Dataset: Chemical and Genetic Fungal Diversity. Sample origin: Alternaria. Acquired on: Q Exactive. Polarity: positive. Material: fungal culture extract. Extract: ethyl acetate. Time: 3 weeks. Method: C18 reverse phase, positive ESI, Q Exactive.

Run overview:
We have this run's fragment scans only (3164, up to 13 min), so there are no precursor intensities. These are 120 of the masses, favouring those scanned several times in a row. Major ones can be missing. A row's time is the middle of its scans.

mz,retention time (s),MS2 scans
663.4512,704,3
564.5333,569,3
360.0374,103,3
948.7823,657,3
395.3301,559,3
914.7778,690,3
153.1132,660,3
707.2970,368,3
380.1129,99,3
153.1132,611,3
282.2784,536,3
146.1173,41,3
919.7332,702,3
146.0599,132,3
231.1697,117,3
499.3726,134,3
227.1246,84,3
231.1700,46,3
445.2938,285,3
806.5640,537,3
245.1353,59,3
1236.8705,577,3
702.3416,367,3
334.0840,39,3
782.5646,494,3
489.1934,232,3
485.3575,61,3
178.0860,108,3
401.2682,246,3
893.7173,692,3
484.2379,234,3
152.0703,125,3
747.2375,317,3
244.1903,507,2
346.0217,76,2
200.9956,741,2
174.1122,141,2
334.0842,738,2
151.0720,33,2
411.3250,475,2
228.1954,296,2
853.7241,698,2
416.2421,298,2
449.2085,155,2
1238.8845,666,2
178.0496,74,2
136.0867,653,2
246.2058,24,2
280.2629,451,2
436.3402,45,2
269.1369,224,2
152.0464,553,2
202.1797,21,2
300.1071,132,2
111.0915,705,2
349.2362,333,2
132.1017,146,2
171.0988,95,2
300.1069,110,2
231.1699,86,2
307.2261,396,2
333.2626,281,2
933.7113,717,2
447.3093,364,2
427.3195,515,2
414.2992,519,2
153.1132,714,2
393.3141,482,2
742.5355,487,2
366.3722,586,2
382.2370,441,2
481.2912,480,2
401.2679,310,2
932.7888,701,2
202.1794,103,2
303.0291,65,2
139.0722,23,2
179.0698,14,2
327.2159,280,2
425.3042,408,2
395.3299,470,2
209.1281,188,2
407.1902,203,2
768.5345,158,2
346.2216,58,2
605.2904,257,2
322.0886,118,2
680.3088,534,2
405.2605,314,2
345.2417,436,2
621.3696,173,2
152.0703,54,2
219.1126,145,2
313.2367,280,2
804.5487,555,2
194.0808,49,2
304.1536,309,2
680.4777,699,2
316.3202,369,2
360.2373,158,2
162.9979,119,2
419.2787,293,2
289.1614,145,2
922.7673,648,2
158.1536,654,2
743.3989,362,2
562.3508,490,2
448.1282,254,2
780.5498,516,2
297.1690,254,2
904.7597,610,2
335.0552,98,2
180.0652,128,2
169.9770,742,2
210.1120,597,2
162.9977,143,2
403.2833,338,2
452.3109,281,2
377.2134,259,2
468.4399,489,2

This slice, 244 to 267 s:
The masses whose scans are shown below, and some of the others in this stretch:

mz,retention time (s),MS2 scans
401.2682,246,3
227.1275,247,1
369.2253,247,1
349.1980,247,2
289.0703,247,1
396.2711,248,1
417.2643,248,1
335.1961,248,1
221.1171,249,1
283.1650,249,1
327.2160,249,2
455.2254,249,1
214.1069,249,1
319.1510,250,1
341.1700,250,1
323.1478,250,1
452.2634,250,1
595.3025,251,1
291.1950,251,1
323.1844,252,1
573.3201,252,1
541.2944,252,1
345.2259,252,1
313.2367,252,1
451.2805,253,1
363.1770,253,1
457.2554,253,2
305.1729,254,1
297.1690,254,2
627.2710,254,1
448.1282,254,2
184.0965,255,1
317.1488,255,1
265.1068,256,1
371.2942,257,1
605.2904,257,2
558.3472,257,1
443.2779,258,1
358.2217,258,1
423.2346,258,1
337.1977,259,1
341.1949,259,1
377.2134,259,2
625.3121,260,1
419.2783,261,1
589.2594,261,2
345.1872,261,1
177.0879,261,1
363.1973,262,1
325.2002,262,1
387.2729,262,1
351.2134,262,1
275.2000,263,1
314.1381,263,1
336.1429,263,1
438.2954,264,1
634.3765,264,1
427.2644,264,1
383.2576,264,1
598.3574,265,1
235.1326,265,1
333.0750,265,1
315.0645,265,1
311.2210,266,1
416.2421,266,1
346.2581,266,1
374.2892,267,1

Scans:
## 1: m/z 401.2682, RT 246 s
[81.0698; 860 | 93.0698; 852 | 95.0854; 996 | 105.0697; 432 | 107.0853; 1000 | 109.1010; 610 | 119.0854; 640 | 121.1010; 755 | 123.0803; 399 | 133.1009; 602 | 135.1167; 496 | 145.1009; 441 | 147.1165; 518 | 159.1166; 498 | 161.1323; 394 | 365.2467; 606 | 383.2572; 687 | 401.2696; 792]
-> The ion is C25H37O4+. (p = 1.00).
Annotated peaks: 81.0698: C6H9+ | 93.0698: C7H9+ | 95.0854: C7H11+ | 105.0697: C8H9+ | 107.0853: C8H11+ | 109.1010: C8H13+ | 119.0854: C9H11+ | 123.0803: C8H11O+ | 133.1009: C10H13+ | 135.1167: C10H15+ | 145.1009: C11H13+ | 147.1165: C11H15+ | 159.1166: C12H15+ | 161.1323: C12H17+ | 365.2467: C25H33O2+ loss of 2 H2O | 383.2572: C25H35O3+ loss of H2O | 401.2696: precursor

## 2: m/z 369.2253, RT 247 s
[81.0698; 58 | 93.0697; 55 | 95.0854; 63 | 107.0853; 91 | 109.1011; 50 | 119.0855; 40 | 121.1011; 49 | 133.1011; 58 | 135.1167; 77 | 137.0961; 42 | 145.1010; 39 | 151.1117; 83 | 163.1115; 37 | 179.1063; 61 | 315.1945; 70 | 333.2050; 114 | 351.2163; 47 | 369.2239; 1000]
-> Best ion formula, uncertain: C18H34NaO6+. This ion alone may not settle the call. (p = 0.67).
Annotated peaks: 81.0698: C6H9+ | 93.0697: C7H9+ | 95.0854: C7H11+ | 107.0853: C8H11+ | 109.1011: C8H13+ | 119.0855: C9H11+ | 133.1011: C10H13+ | 135.1167: C10H15+ | 137.0961: C9H13O+ | 145.1010: C11H13+ | 151.1117: C10H15O+ | 163.1115: C11H15O+ | 179.1063: C11H15O2+ | 369.2239: precursor

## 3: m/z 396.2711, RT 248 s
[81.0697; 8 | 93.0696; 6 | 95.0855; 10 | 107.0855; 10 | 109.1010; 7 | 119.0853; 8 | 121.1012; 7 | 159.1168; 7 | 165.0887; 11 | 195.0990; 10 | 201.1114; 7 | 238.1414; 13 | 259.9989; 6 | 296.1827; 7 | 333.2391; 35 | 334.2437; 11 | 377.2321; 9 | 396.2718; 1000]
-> Likely formula C20H39NO5 ([M+Na]+, ion C20H39NNaO5+). This ion alone may not settle the call. (p = 0.83).
Annotated peaks: 81.0697: C6H9+ | 93.0696: C7H9+ | 95.0855: C7H11+ | 107.0855: C8H11+ | 109.1010: C8H13+ | 119.0853: C9H11+ | 159.1168: C12H15+ | 165.0887: C8H14NaO2+ | 195.0990: C9H16NaO3+ | 201.1114: C10H17O4+ | 238.1414: C11H21NNaO3+ | 296.1827: C14H27NNaO4+ | 333.2391: C19H34NaO3+ loss of CH5NO2 | 396.2718: precursor

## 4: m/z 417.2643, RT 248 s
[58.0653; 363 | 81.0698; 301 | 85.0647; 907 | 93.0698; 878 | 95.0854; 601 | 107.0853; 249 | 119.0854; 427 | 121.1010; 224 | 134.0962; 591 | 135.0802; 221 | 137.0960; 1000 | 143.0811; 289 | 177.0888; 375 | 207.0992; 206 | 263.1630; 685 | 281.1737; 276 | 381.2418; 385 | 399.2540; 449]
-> Best ion formula, uncertain: C25H37O5+. (p = 0.59).
Annotated peaks: 81.0698: C6H9+ | 85.0647: C5H9O+ | 93.0698: C7H9+ | 95.0854: C7H11+ | 107.0853: C8H11+ | 119.0854: C9H11+ | 135.0802: C9H11O+ | 137.0960: C9H13O+ | 263.1630: C16H23O3+ | 281.1737: C16H25O4+ | 381.2418: C25H33O3+ loss of 2 H2O

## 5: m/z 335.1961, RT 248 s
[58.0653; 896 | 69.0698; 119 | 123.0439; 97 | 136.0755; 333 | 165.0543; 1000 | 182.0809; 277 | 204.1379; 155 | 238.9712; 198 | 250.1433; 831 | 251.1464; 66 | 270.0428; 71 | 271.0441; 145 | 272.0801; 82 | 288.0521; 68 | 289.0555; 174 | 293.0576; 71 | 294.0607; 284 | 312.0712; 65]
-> Likely formula C18H26N2O4 ([M+H]+, ion C18H27N2O4+). A better scan would help confirm this. (p = 0.72).
Annotated peaks: 58.0653: C3H8N+ | 69.0698: C5H9+ | 123.0439: C7H7O2+ | 136.0755: C8H10NO+ | 165.0543: C9H9O3+ | 182.0809: C9H12NO3+ | 204.1379: C13H18NO+ | 250.1433: C14H20NO3+ loss of C4H7NO

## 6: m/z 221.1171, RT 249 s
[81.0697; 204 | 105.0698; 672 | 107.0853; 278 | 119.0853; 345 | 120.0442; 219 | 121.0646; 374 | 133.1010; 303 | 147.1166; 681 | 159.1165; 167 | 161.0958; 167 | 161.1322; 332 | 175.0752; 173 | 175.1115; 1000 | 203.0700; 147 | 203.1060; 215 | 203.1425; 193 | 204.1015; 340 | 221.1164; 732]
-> Likely formula C13H16O3 ([M+H]+, ion C13H17O3+). (p = 0.80).
Annotated peaks: 81.0697: C6H9+ | 105.0698: C8H9+ | 107.0853: C8H11+ | 119.0853: C9H11+ | 121.0646: C8H9O+ | 133.1010: C10H13+ loss of C3H4O3 | 147.1166: C11H15+ loss of C2H2O3 | 159.1165: C12H15+ loss of CH2O3 | 161.0958: C11H13O+ loss of C2H4O2 | 175.0752: C11H11O2+ loss of C2H6O | 175.1115: C12H15O+ loss of CH2O2 | 203.1060: C13H15O2+ loss of H2O | 221.1164: precursor

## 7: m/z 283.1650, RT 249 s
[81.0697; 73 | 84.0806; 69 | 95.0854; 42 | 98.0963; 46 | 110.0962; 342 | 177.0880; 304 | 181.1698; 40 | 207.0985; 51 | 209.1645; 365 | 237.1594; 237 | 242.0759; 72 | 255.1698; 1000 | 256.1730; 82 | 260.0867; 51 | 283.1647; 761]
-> Likely formula C14H22N2O4 ([M+H]+, ion C14H23N2O4+). (p = 0.83). Likely class: Carboxylic acids and derivatives.
Annotated peaks: 81.0697: C6H9+ | 84.0806: C5H10N+ | 95.0854: C7H11+ | 98.0963: C6H12N+ | 110.0962: C7H12N+ | 181.1698: C11H21N2+ | 209.1645: C12H21N2O+ loss of C2H2O3 | 237.1594: C13H21N2O2+ loss of CH2O2 | 255.1698: C13H23N2O3+ loss of CO | 283.1647: precursor

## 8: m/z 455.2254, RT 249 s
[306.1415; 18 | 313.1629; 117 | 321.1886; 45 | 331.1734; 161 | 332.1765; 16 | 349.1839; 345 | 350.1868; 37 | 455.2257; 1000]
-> Tentatively CC(C)CC1NC(=O)C(C)N(C)C(=O)CNC(=O)C(C(O)c2ccccc2)N(C)C1=O or a related isomer (C22H32N4O5, [M+Na]+). (p = 0.51).
Annotated peaks: 306.1415: C13H21N3NaO4+ | 313.1629: C15H22N4NaO2+ | 321.1886: C14H26N4NaO3+ | 331.1734: C15H24N4NaO3+ | 349.1839: C15H26N4NaO4+ | 455.2257: precursor

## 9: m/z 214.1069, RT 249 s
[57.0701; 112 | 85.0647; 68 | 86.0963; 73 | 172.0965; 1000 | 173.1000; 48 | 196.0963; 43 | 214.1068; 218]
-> The ion is C10H16NO4+. (p = 1.00).
Annotated peaks: 57.0701: C4H9+ | 85.0647: C5H9O+ | 86.0963: C5H12N+ | 172.0965: C8H14NO3+ loss of C2H2O | 196.0963: C10H14NO3+ loss of H2O | 214.1068: precursor

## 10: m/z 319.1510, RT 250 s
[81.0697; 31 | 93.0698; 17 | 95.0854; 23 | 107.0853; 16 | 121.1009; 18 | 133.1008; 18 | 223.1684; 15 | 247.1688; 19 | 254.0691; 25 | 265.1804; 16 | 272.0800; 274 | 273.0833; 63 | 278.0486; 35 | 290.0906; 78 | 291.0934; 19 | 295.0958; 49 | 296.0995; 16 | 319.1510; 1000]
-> By mass alone: 133.1008 C10H13+, 107.0853 C8H11+, 95.0854 C7H11+, 93.0698 C7H9+, 81.0697 C6H9+. No confident formula. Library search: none.

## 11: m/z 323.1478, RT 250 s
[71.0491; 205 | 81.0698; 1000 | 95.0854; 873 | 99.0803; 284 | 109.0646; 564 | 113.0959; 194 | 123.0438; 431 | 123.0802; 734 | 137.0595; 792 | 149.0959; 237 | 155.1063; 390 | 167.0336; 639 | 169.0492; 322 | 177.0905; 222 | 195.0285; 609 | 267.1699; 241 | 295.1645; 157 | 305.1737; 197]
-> Likely COC1CCCC(C)OC(=O)Cc2cc(O)cc(O)c2C(=O)C1 or a close isomer (C17H22O6, [M+H]+). (p = 0.81).
Candidates for C17H22O6 [M+H]+, with the chance of each: COC1CCCC(C)OC(=O)Cc2cc(O)cc(O)c2C(=O)C1, p=0.27 | COC1CCC(=O)c2c(O)cc(O)cc2CC(=O)OC(C)CC1, p=0.09 | 7-methoxyresorcylide, COC1CCCC(C)OC(=O)c2c(O)cc(O)cc2CC(=O)C1, p=0.03 | none of these, p=0.61
Annotated peaks: 71.0491: C4H7O+ | 81.0698: C6H9+ | 95.0854: C7H11+ | 99.0803: C6H11O+ | 109.0646: C7H9O+ | 113.0959: C7H13O+ | 123.0438: C7H7O2+ | 123.0802: C8H11O+ | 137.0595: C8H9O2+ | 149.0959: C10H13O+ | 155.1063: C9H15O2+ | 167.0336: C8H7O4+ | 169.0492: C8H9O4+ | 177.0905: C11H13O2+ | 195.0285: C9H7O5+

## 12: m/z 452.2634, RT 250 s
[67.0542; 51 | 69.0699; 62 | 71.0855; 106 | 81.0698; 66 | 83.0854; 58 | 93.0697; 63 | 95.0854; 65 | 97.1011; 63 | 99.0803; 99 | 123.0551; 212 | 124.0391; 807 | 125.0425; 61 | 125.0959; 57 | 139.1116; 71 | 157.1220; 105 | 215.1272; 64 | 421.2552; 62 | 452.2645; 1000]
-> By mass alone: 157.1220 C9H17O2+, 139.1116 C9H15O+, 125.0959 C8H13O+, 124.0391 C6H6NO2+, 123.0551 C6H7N2O+, 99.0803 C6H11O+, 97.1011 C7H13+, 95.0854 C7H11+, 93.0697 C7H9+, 83.0854 C6H11+, 81.0698 C6H9+, 71.0855 C5H11+, 69.0699 C5H9+, 67.0542 C5H7+. No confident formula. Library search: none.

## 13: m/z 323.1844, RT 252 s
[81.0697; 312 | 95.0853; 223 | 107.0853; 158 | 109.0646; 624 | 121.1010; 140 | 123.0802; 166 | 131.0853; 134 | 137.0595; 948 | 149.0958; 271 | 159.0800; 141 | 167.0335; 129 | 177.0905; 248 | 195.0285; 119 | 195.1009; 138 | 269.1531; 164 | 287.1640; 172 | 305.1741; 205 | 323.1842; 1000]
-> The ion is C18H27O5+. (p = 0.99).
Annotated peaks: 81.0697: C6H9+ | 95.0853: C7H11+ | 107.0853: C8H11+ | 109.0646: C7H9O+ | 123.0802: C8H11O+ | 131.0853: C10H11+ | 137.0595: C8H9O2+ | 149.0958: C10H13O+ | 159.0800: C11H11O+ | 167.0335: C8H7O4+ | 177.0905: C11H13O2+ | 195.0285: C9H7O5+ | 195.1009: C11H15O3+ | 269.1531: C18H21O2+ loss of 3 H2O | 287.1640: C18H23O3+ loss of 2 H2O | 305.1741: C18H25O4+ loss of H2O | 323.1842: precursor

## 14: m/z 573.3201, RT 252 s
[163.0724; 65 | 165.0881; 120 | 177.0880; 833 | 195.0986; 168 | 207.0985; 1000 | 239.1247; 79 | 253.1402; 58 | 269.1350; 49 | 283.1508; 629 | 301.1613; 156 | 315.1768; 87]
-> Best ion formula, uncertain: C36H45O6+. This ion alone may not settle the call. Some main peaks are unassigned, so the spectrum may be mixed.

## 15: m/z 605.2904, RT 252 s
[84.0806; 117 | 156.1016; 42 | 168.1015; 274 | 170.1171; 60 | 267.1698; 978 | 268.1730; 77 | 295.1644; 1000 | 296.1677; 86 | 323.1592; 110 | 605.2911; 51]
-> By mass alone: 170.1171 C9H16NO2+, 84.0806 C5H10N+. No confident formula. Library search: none.

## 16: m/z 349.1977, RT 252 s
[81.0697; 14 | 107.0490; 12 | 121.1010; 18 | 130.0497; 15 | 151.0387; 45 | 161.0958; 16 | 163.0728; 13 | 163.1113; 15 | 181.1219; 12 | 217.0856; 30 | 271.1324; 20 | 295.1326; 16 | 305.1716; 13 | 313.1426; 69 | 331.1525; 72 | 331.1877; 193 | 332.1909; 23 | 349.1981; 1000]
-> Best ion formula, uncertain: C18H30NaO5+. (p = 0.59).
Annotated peaks: 81.0697: C6H9+ | 107.0490: C7H7O+ | 151.0387: C8H7O3+ | 161.0958: C11H13O+ | 163.0728: C8H12NaO2+ | 163.1113: C11H15O+ | 181.1219: C11H17O2+ | 305.1716: C16H26NaO4+ loss of C2H4O | 331.1877: C18H28NaO4+ loss of H2O | 349.1981: precursor

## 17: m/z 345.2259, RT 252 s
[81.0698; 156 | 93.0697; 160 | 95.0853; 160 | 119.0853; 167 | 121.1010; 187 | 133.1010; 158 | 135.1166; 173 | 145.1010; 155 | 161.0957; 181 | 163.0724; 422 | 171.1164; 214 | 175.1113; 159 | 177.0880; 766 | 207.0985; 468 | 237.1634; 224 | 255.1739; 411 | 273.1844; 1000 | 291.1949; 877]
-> The ion is C18H33O6+. This ion alone may not settle the call. (p = 0.93).
Annotated peaks: 81.0698: C6H9+ | 93.0697: C7H9+ | 95.0853: C7H11+ | 119.0853: C9H11+ | 133.1010: C10H13+ | 135.1166: C10H15+ | 145.1010: C11H13+ | 161.0957: C11H13O+ | 171.1164: C13H15+ | 175.1113: C12H15O+ | 255.1739: C18H23O+ | 273.1844: C18H25O2+ | 291.1949: C18H27O3+ loss of 3 H2O

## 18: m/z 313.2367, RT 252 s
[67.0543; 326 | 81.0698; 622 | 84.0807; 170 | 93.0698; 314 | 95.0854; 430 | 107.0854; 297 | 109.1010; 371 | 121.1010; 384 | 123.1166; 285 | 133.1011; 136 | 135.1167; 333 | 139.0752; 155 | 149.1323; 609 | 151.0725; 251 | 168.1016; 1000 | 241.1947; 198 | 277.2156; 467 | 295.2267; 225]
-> Losses from the precursor: H2O to 295.2267, 2 H2O to 277.2156. By mass alone: 149.1323 C11H17+, 139.0752 C8H11O2+, 135.1167 C10H15+, 123.1166 C9H15+, 109.1010 C8H13+, 107.0854 C8H11+, 95.0854 C7H11+, 93.0698 C7H9+, 84.0807 C5H10N+, 81.0698 C6H9+, 67.0543 C5H7+. Possible markers: 84.0807 (lysine or pipecolate immonium). No confident formula. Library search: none.

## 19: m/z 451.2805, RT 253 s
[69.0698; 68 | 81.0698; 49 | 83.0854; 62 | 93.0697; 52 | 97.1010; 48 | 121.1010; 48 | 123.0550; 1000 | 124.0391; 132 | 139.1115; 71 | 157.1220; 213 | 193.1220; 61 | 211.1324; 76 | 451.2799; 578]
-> Likely formula C24H39N2O6 ([M]+, ion C24H39N2O6+). (p = 0.72).
Annotated peaks: 69.0698: C5H9+ | 81.0698: C6H9+ | 83.0854: C6H11+ | 93.0697: C7H9+ | 97.1010: C7H13+ | 123.0550: C6H7N2O+ | 124.0391: C6H6NO2+ | 139.1115: C9H15O+ | 157.1220: C9H17O2+ | 193.1220: C12H17O2+ | 211.1324: C12H19O3+ | 451.2799: precursor

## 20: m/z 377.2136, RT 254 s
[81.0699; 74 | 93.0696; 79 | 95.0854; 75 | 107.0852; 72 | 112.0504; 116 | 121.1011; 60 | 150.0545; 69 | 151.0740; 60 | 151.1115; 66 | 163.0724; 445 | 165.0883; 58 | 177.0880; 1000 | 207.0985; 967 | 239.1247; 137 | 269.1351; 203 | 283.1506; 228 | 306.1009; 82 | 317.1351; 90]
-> Level 3: C14H28N6O6 | [M+H]+ | COCN(CO)c1nc(N(COC)COC)nc(N(COC)COC)n1 or isomer.
Annotated peaks: 81.0699: C6H9+ | 93.0696: C7H9+ | 95.0854: C7H11+ | 107.0852: C8H11+ | 163.0724: C6H7N6+ | 177.0880: C7H9N6+ | 207.0985: C8H11N6O+ | 283.1506: C11H19N6O3+

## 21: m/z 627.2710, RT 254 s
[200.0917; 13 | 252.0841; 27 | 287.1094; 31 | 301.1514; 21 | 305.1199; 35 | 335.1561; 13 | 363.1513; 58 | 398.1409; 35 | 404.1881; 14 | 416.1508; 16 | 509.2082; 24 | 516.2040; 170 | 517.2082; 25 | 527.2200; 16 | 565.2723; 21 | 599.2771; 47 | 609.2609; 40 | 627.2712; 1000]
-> C31H37F2N6O6+ fits the precursor's mass; [M+H]+ of C31H36F2N6O6. Structure not assigned.
Annotated peaks: 252.0841: C10H12N4O4+• | 335.1561: C18H21F2N2O2+ | 363.1513: C19H21F2N2O3+ | 565.2723: C30H35F2N6O3+ loss of CH2O3 | 599.2771: C30H37F2N6O5+ loss of CO | 609.2609: C31H35F2N6O5+ loss of H2O | 627.2712: precursor

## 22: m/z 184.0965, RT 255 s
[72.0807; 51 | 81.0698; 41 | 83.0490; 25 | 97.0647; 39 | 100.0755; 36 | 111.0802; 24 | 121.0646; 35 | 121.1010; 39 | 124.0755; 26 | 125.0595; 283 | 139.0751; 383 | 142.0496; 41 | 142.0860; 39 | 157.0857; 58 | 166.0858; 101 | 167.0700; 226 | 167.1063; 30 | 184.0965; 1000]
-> Likely formula C9H13NO3 ([M+H]+, ion C9H14NO3+). (p = 0.91).
Candidates for C9H13NO3 [M+H]+, with the chance of each: 3-Aipta, CC(=O)C1=C(O)C(C(C)C)NC1=O, p=0.15 | none of these, p=0.85
Annotated peaks: 72.0807: C4H10N+ | 81.0698: C6H9+ | 83.0490: C5H7O+ | 97.0647: C6H9O+ loss of C3H5NO2 | 100.0755: C5H10NO+ loss of C4H4O2 | 111.0802: C7H11O+ loss of C2H3NO2 | 121.0646: C8H9O+ loss of CH5NO2 | 124.0755: C7H10NO+ loss of C2H4O2 | 125.0595: C7H9O2+ loss of C2H5NO | 139.0751: C8H11O2+ loss of CH3NO | 142.0496: C6H8NO3+ loss of C3H6 | 142.0860: C7H12NO2+ loss of C2H2O | 157.0857: C8H13O3+ loss of HCN | 166.0858: C9H12NO2+ loss of H2O | 167.0700: C9H11O3+ loss of NH3 | 184.0965: precursor

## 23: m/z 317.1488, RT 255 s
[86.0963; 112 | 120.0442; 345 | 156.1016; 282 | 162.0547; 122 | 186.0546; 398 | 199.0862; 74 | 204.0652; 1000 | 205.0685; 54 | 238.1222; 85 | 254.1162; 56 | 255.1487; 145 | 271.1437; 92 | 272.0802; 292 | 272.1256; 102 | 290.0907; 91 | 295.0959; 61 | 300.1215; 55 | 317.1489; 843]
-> Likely formula C17H20N2O4 ([M+H]+, ion C17H21N2O4+). (p = 0.79).
Annotated peaks: 86.0963: C5H12N+ | 120.0442: C7H6NO+ | 156.1016: C8H14NO2+ | 162.0547: C9H8NO2+ | 186.0546: C11H8NO2+ | 199.0862: C12H11N2O+ | 204.0652: C11H10NO3+ | 238.1222: C16H16NO+ loss of CH5NO3 | 254.1162: C16H16NO2+ loss of CH5NO2 | 255.1487: C16H19N2O+ loss of CH2O3 | 271.1437: C16H19N2O2+ loss of CH2O2 | 300.1215: C17H18NO4+ loss of NH3 | 317.1489: precursor

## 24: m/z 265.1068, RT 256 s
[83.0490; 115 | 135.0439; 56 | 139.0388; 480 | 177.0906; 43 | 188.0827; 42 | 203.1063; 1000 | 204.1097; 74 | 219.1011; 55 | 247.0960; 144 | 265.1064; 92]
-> The ion is C14H17O5+. (p = 1.00).
Annotated peaks: 83.0490: C5H7O+ | 135.0439: C8H7O2+ | 139.0388: C7H7O3+ | 177.0906: C11H13O2+ loss of C3H4O3 | 203.1063: C13H15O2+ loss of CH2O3 | 219.1011: C13H15O3+ loss of CH2O2 | 247.0960: C14H15O4+ loss of H2O | 265.1064: precursor

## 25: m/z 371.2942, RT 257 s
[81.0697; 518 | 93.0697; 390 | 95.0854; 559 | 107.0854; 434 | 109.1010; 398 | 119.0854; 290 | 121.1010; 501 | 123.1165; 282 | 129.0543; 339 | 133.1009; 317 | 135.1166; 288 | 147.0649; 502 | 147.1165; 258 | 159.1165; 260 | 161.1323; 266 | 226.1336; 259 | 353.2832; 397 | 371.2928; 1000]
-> The ion is C25H39O2+. (p = 1.00).
Annotated peaks: 81.0697: C6H9+ | 93.0697: C7H9+ | 95.0854: C7H11+ | 107.0854: C8H11+ | 109.1010: C8H13+ | 119.0854: C9H11+ | 123.1165: C9H15+ | 133.1009: C10H13+ | 135.1166: C10H15+ | 147.1165: C11H15+ | 159.1165: C12H15+ | 161.1323: C12H17+ | 353.2832: C25H37O+ loss of H2O | 371.2928: precursor

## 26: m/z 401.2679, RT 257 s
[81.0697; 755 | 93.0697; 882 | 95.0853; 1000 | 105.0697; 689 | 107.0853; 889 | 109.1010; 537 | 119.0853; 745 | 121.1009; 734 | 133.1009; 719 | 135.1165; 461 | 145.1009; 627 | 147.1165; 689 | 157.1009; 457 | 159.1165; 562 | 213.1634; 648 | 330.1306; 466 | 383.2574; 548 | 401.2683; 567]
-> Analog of terpestacin (CC1=CCC2(C)C(=O)C(=O)C(=C(C)CO)C2CCC(C)C(O)CCC(C)=CCC1); mass difference -2.0157, -H2. (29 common, 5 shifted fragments) Ion C25H37O4+, neutral C25H36O4. Reads as two fewer hydrogens (one more ring or double bond). The link is tentative.
Annotated peaks: 81.0697: C6H9+ | 93.0697: C7H9+ | 95.0853: C7H11+ | 105.0697: C8H9+ | 107.0853: C8H11+ | 109.1010: C8H13+ | 119.0853: C9H11+ | 133.1009: C10H13+ | 135.1165: C10H15+ | 145.1009: C11H13+ | 147.1165: C11H15+ | 157.1009: C12H13+ | 159.1165: C12H15+ | 383.2574: C25H35O3+ loss of H2O | 401.2683: precursor

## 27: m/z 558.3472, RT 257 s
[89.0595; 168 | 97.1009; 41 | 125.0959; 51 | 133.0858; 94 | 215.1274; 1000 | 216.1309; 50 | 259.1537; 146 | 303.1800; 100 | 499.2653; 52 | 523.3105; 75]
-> Likely formula C25H48O12 ([M+NH4]+, ion C25H52NO12+). (p = 1.00).
Candidates for C25H48O12 [M+NH4]+, with the chance of each: O=C(O)CCCCCCCC(=O)OCCOCCOCCOCCOCCOCCOCCOCCO (in silico), p=0.13 | O=C(CCCCCCCC(=O)OCCOCCOCCOCCO)OCCOCCOCCOCCO (in silico), p=0.09 | none of these, p=0.78
Annotated peaks: 89.0595: C4H9O2+ | 97.1009: C7H13+ | 125.0959: C8H13O+ | 133.0858: C6H13O3+ | 215.1274: C11H19O4+ | 259.1537: C13H23O5+ | 303.1800: C15H27O6+ | 523.3105: C25H47O11+ loss of H2O + NH3

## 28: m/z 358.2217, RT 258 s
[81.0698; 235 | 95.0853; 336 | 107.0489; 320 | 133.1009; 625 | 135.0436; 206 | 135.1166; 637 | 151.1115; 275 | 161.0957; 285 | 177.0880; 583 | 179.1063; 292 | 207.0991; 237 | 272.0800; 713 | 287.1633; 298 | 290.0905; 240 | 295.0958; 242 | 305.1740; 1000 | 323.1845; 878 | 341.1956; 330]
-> Likely formula C18H28O6 ([M+NH4]+, ion C18H32NO6+). (p = 0.98).
Annotated peaks: 81.0698: C6H9+ | 95.0853: C7H11+ | 107.0489: C7H7O+ | 133.1009: C10H13+ | 135.0436: C8H7O2+ | 135.1166: C10H15+ | 151.1115: C10H15O+ | 161.0957: C11H13O+ | 179.1063: C11H15O2+ | 287.1633: C18H23O3+ | 305.1740: C18H25O4+ loss of 2 H2O + NH3 | 323.1845: C18H27O5+ loss of H2O + NH3 | 341.1956: C18H29O6+ loss of NH3

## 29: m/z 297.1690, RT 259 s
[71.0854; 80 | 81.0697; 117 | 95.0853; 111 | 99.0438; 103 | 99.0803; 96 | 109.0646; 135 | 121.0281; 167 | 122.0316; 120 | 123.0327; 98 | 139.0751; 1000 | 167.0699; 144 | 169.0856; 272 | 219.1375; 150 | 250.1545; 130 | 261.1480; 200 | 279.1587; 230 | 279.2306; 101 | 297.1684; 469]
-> Likely formula C16H24O5 ([M+H]+, ion C16H25O5+). (p = 0.77).
Annotated peaks: 71.0854: C5H11+ | 81.0697: C6H9+ | 95.0853: C7H11+ | 99.0438: C5H7O2+ | 99.0803: C6H11O+ | 109.0646: C7H9O+ | 121.0281: C7H5O2+ | 139.0751: C8H11O2+ | 167.0699: C9H11O3+ | 169.0856: C9H13O3+ | 219.1375: C14H19O2+ loss of C2H6O3 | 261.1480: C16H21O3+ loss of 2 H2O | 279.1587: C16H23O4+ loss of H2O | 297.1684: precursor

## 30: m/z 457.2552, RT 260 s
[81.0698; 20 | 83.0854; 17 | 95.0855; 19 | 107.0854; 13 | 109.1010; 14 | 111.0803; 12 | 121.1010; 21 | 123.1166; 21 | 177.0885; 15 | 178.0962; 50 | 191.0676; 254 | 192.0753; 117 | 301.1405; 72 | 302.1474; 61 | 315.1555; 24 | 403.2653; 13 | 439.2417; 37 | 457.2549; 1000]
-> Likely formula C25H38O6 ([M+Na]+, ion C25H38NaO6+). (p = 0.93).
Annotated peaks: 81.0698: C6H9+ | 83.0854: C6H11+ | 95.0855: C7H11+ | 107.0854: C8H11+ | 109.1010: C8H13+ | 111.0803: C7H11O+ | 123.1166: C9H15+ | 177.0885: C9H14NaO2+ | 191.0676: C9H12NaO3+ | 301.1405: C16H22NaO4+ | 302.1474: C16H23NaO4+• | 315.1555: C17H24NaO4+ | 457.2549: precursor

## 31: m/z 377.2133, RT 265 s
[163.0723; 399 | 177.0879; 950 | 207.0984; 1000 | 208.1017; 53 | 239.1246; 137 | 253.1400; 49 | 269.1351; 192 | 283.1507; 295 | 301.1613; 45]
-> [M+H]+ of C14H28N6O6; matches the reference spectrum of COCN(CO)c1nc(N(COC)COC)nc(N(COC)COC)n1.
Annotated peaks: 163.0723: C6H7N6+ | 177.0879: C7H9N6+ | 207.0984: C8H11N6O+ | 283.1507: C11H19N6O3+ | 301.1613: C11H21N6O4+ loss of C3H8O2

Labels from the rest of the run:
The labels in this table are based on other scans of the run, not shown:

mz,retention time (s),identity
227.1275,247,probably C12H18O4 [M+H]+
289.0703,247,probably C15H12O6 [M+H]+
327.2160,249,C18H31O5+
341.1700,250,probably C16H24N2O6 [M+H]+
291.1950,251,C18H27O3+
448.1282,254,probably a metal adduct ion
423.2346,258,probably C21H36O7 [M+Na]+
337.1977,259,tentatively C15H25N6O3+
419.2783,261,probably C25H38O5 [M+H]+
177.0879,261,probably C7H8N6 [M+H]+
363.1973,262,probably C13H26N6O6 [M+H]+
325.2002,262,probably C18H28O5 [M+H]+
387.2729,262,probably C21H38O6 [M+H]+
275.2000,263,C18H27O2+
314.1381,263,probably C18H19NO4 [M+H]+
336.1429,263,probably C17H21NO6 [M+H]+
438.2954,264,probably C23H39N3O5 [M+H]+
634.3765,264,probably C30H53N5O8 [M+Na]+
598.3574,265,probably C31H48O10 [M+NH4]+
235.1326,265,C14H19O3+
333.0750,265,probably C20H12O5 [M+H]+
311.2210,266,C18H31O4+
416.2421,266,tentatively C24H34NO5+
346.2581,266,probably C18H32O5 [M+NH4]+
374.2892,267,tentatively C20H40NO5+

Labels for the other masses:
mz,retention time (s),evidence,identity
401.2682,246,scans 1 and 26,C25H37O4+
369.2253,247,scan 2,tentatively C18H34NaO6+
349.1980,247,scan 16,tentatively C18H30NaO5+
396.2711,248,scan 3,probably C20H39NO5 [M+Na]+
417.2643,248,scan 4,tentatively C25H37O5+
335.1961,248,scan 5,probably C18H26N2O4 [M+H]+
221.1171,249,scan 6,probably C13H16O3 [M+H]+
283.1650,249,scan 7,probably C14H22N2O4 [M+H]+
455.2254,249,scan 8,"tentatively CC(C)CC1NC(=O)C(C)N(C)C(=O)CNC(=O)C(C(O)c2ccccc2)N(C)C1=O or an isomer, C22H32N4O5 [M+Na]+"
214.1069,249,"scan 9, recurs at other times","C10H16NO4+ (perhaps background, or a peak's tail)"
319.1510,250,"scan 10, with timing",probably [M+Na]+ of the molecule that gives 297.1690 (C16H24O5)
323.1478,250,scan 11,"likely COC1CCCC(C)OC(=O)Cc2cc(O)cc(O)c2C(=O)C1 or an isomer, C17H22O6 [M+H]+"
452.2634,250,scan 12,unknown
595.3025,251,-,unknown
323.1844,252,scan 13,C18H27O5+
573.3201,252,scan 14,tentatively C36H45O6+ (the spectrum may be mixed)
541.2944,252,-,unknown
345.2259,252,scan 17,probably C18H33O6+
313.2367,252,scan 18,unknown
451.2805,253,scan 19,probably C24H39N2O6 [M]+
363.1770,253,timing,probably [M+Na]+ of the molecule that gives 358.2217 (C18H28O6)
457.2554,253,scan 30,probably C25H38O6 [M+Na]+
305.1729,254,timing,probably [M+H-2H2O]+ of the molecule that gives 358.2217 (C18H28O6)
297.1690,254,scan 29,probably C16H24O5 [M+H]+
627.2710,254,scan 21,probably C31H36F2N6O6 [M+H]+
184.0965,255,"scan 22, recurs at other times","probably C9H13NO3 [M+H]+ (perhaps background, or a peak's tail)"
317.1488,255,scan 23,probably C17H20N2O4 [M+H]+
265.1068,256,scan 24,C14H17O5+
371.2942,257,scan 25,C25H39O2+
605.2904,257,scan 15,unknown
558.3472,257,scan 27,probably C25H48O12 [M+NH4]+
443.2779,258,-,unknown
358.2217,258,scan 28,probably C18H28O6 [M+NH4]+
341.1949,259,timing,probably [M+H]+ of the molecule that gives 358.2217 (C18H28O6)
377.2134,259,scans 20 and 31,"putatively COCN(CO)c1nc(N(COC)COC)nc(N(COC)COC)n1, C14H28N6O6 [M+H]+, usually a lab contaminant"
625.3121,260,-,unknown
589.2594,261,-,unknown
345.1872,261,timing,probably [M+H-H2O]+ of the molecule that gives 363.1973 (C13H26N6O6)
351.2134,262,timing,probably [M+Na]+ of the molecule that gives 346.2581 (C18H32O5)
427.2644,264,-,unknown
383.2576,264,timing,probably [M+H-2H2O]+ of the molecule that gives 419.2783 (C25H38O5)
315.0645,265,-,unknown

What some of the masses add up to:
- At 254 s, 2 masses probably come from one molecule, C16H24O5: 297.1690 [M+H]+ and 319.1510 [M+Na]+.
- At 258 s, 4 masses probably come from one molecule, C18H28O6: 358.2217 [M+NH4]+, 341.1949 [M+H]+, 363.1770 [M+Na]+ and 305.1729 [M+H-2H2O]+.
- At 261 s, 2 masses probably come from one molecule, C25H38O5: 419.2783 [M+H]+ and 383.2576 [M+H-2H2O]+.
- At 262 s, 2 masses probably come from one molecule, C13H26N6O6: 363.1973 [M+H]+ and 345.1872 [M+H-H2O]+.
- At 266 s, 2 masses probably come from one molecule, C18H32O5: 346.2581 [M+NH4]+ and 351.2134 [M+Na]+.